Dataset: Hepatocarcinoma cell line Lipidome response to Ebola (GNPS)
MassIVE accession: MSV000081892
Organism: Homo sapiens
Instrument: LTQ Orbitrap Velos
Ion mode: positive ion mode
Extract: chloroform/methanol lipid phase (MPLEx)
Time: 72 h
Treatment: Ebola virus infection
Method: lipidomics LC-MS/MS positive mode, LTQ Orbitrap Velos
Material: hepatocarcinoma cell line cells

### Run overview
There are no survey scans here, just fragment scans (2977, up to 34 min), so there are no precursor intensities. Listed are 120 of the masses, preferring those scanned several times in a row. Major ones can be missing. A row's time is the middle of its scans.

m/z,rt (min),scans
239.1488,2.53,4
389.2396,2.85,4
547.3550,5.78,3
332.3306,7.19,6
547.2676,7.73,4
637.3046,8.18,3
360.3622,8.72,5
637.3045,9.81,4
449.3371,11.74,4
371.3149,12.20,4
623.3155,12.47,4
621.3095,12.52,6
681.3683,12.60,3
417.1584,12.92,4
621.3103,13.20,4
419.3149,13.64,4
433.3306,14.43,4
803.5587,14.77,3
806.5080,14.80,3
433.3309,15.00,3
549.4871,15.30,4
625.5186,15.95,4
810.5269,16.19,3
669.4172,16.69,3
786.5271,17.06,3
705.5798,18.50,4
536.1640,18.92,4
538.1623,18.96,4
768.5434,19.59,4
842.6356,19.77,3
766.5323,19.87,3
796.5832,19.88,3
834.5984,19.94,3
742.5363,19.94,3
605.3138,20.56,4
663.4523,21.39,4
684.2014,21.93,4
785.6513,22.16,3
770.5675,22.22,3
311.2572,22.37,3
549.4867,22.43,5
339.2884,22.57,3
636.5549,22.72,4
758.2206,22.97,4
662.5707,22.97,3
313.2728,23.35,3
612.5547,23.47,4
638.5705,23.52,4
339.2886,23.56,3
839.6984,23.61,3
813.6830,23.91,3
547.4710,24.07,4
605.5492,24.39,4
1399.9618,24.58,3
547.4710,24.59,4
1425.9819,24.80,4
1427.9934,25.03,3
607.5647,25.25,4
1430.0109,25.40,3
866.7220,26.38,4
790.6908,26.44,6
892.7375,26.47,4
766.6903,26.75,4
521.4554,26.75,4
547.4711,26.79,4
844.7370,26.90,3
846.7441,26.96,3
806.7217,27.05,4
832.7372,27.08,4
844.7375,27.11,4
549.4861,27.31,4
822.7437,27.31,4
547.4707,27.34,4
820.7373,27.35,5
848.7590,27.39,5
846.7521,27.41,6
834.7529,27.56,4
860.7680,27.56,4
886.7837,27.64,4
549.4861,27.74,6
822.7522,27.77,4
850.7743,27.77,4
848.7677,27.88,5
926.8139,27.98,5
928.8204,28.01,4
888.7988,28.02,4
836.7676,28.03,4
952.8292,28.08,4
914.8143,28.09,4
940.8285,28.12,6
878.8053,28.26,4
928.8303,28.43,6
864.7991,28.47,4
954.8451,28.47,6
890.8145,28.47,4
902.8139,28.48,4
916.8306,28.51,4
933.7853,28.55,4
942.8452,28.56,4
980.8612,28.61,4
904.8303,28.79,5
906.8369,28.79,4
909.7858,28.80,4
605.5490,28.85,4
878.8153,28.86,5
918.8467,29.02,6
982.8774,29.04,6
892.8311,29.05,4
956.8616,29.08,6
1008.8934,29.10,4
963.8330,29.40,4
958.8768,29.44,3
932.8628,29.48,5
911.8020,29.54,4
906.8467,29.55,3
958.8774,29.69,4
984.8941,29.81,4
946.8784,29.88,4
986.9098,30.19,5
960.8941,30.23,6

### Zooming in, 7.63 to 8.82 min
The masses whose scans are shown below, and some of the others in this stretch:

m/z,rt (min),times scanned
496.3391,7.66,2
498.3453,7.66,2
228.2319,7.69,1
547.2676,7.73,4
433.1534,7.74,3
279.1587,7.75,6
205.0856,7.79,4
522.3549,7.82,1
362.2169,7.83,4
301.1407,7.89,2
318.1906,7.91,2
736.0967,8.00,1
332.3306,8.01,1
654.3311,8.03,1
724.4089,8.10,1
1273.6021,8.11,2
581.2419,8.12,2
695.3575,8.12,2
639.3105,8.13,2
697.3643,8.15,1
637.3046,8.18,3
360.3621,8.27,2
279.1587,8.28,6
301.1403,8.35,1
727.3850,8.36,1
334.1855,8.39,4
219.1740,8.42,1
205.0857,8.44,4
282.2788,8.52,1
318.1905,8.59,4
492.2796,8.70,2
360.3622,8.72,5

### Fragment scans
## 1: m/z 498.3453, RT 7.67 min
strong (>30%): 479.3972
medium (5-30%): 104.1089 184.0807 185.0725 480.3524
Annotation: Ion formula C24H51NO7P+; adduct and structure open. What was isolated is the M+2 isotope of that ion.

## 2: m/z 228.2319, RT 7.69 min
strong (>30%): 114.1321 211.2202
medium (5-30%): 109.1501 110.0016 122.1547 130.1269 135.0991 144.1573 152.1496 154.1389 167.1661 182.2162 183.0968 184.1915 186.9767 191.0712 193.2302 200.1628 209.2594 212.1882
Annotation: Tentative composition C14H30NO+. This scan alone may not settle the call. Much of the strong signal is not assigned to this ion.

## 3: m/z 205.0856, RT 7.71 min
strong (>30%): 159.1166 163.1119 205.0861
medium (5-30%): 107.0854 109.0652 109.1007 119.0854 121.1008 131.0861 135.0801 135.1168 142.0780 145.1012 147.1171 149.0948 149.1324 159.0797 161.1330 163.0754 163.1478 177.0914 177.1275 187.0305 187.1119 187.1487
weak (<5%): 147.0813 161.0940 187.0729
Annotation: Tentative composition C12H13O3+. This scan alone may not settle the call.

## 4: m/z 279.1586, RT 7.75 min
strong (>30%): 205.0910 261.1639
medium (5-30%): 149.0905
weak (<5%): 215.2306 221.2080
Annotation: Tentative composition C16H23O4+. Much of the strong signal is not assigned to this ion.

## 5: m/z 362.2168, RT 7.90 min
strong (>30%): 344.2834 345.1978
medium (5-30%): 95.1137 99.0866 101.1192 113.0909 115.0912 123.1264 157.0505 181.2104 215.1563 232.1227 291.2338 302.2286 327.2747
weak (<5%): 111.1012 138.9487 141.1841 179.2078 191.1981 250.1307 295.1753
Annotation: Ion formula C17H32NO7+; adduct and structure open. This scan alone may not settle the call. Much of the strong signal is not assigned to this ion.

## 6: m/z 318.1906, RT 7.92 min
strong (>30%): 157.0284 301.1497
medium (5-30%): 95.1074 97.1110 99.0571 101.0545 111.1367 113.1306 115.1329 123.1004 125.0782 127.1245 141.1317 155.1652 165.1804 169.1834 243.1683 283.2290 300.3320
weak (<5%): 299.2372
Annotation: Ion formula C15H28NO6+; adduct and structure open. This scan alone may not settle the call.

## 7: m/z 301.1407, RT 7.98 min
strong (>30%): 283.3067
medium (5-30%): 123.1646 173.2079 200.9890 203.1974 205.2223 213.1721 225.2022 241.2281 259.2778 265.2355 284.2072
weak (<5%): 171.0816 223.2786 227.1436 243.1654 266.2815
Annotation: Tentative composition C16H22NaO4+. This ion alone may not settle the call. Much of the strong signal is not assigned to this ion.

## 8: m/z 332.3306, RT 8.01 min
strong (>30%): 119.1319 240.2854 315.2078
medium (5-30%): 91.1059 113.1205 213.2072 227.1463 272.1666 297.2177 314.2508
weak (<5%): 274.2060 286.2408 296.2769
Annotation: Tentative composition C23H42N+. This scan alone may not settle the call. Much of the strong signal is not assigned to this ion.

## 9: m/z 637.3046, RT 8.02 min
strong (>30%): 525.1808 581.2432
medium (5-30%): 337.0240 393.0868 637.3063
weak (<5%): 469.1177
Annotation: Tentative composition C33H51O8P2+. This ion alone may not settle the call.
Peaks: 637.3063 C33H51O8P2+ (precursor) | 581.2432 C29H43O8P2+ loss of C4H8 | 525.1808 C25H35O8P2+ | 469.1177 C21H27O8P2+ | 393.0868 C15H23O8P2+ | 337.0240 C11H15O8P2+

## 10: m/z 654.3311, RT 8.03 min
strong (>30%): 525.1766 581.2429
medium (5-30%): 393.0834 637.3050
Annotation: [M+NH4]+ of C33H50O8P2; best candidate, uncertain: CC(C)(C)c1ccc(OP2(=O)OCC3(CO2)COP(=O)(Oc2ccc(C(C)(C)C)cc2C(C)(C)C)OC3)c(C(C)(C)C)c1. This scan alone may not settle the call.
Ranked candidates for C33H50O8P2 [M+NH4]+: CC(C)(C)c1ccc(OP2(=O)OCC3(CO2)COP(=O)(Oc2ccc(C(C)(C)C)cc2C(C)(C)C)OC3)c(C(C)(C)C)c1 60% | not listed 40%
Peaks: 637.3050 C33H51O8P2+ loss of NH3 | 581.2429 C29H43O8P2+ loss of C4H11N

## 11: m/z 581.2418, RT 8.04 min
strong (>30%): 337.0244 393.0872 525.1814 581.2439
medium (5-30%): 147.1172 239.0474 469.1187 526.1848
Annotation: Losses from the precursor: C4H8 to 525.1814. Low-mass fragments fit 147.1172 C11H15+. Formula: undetermined. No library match.

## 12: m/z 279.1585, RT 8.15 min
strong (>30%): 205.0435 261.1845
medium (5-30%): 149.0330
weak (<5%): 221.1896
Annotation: Tentative composition C16H23O4+. Much of the strong signal is not assigned to this ion.

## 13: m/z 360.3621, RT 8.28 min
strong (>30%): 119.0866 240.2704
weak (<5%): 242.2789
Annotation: Tentative composition C25H46N+.

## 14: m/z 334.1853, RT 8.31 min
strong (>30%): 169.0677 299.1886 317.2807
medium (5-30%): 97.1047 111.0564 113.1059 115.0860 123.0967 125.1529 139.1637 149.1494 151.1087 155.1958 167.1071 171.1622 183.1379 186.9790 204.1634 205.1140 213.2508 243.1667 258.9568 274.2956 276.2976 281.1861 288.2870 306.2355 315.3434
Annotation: Low-mass fragments fit 167.1071 C10H15O2+, 115.0860 C5H11N2O+. Formula: undetermined. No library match.

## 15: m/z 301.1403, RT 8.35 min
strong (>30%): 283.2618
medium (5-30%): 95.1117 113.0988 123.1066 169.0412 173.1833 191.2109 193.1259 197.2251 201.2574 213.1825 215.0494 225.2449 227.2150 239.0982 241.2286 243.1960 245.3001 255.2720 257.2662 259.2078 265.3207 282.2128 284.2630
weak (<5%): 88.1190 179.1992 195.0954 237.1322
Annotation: Tentative composition C16H22NaO4+. Much of the strong signal is not assigned to this ion.

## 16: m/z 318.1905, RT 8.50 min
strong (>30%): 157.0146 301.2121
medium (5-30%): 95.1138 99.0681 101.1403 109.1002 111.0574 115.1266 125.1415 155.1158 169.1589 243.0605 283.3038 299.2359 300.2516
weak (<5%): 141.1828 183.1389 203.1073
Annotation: Ion formula C15H28NO6+; adduct and structure open. This scan alone may not settle the call. Much of the strong signal is not assigned to this ion.

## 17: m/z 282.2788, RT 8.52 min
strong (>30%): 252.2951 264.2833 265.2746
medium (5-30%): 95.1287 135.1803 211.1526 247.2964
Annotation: Tentative composition C18H36NO+. This scan alone may not settle the call. Much of the strong signal is not assigned to this ion.

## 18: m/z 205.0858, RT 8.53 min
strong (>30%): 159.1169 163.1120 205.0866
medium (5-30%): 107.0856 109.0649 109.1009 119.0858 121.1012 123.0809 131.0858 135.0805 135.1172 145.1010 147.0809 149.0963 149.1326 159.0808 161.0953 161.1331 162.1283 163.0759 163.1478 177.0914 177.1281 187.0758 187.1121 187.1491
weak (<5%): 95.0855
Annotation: Tentative composition C12H13O3+. This scan alone may not settle the call.

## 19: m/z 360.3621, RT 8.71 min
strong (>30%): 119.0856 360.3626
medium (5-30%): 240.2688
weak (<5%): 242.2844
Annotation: Tentatively (4-ethylphenyl)methyl-dimethyl-tetradecylazanium, CCCCCCCCCCCCCC[N+](C)(C)Cc1ccc(CC)cc1 or a related isomer (C25H46N, [M]+). Class: Benzene and substituted derivatives.
Peaks: 360.3626 C25H46N+ (precursor) | 242.2844 C16H36N+ | 240.2688 C16H34N+ | 119.0856 C9H11+

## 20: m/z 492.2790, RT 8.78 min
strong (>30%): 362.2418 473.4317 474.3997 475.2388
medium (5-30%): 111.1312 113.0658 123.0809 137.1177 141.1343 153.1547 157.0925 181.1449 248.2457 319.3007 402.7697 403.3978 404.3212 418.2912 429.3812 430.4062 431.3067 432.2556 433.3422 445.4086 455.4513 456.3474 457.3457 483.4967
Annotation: Low-mass fragments fit 123.0809 C8H11O+. Formula: undetermined. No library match.

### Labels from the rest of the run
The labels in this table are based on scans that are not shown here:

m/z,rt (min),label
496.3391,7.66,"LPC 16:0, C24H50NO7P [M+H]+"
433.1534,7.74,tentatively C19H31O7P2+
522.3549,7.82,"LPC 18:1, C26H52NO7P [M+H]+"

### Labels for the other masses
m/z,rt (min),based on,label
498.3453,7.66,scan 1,perhaps an isotope peak of C24H51NO7P+
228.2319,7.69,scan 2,tentatively C14H30NO+ (the spectrum may be mixed)
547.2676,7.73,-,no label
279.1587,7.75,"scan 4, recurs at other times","tentatively C16H23O4+ (the spectrum may be mixed) (perhaps background, or a peak's tail)"
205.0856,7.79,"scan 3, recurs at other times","tentatively C12H13O3+ (perhaps background, or a peak's tail)"
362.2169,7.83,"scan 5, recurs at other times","probably C17H32NO7+ (the spectrum may be mixed) (perhaps background, or a peak's tail)"
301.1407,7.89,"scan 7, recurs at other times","tentatively C16H22NaO4+ (the spectrum may be mixed) (perhaps background, or a peak's tail)"
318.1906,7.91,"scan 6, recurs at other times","probably C15H28NO6+ (perhaps background, or a peak's tail)"
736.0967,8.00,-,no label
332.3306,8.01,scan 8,tentatively C23H42N+ (the spectrum may be mixed)
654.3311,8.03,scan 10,"tentatively CC(C)(C)c1ccc(OP2(=O)OCC3(CO2)COP(=O)(Oc2ccc(C(C)(C)C)cc2C(C)(C)C)OC3)c(C(C)(C)C)c1, C33H50O8P2 [M+NH4]+, usually a lab contaminant"
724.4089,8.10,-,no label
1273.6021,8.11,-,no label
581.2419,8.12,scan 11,no label
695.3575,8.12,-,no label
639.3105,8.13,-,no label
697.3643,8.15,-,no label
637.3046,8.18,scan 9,tentatively C33H51O8P2+
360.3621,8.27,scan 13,tentatively C25H46N+
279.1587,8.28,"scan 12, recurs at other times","tentatively C16H23O4+ (the spectrum may be mixed) (perhaps background, or a peak's tail)"
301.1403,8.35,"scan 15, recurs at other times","tentatively C16H22NaO4+ (the spectrum may be mixed) (perhaps background, or a peak's tail)"
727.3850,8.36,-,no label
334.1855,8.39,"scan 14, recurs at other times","no label (perhaps background, or a peak's tail)"
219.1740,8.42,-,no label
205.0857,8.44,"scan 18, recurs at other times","tentatively C12H13O3+ (perhaps background, or a peak's tail)"
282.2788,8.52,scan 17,tentatively C18H36NO+ (the spectrum may be mixed)
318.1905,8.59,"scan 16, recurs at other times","probably C15H28NO6+ (the spectrum may be mixed) (perhaps background, or a peak's tail)"
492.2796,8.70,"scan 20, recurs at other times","no label (perhaps background, or a peak's tail)"
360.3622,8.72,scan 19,"tentatively (4-ethylphenyl)methyl-dimethyl-tetradecylazanium or an isomer, C25H46N [M]+, usually a lab contaminant"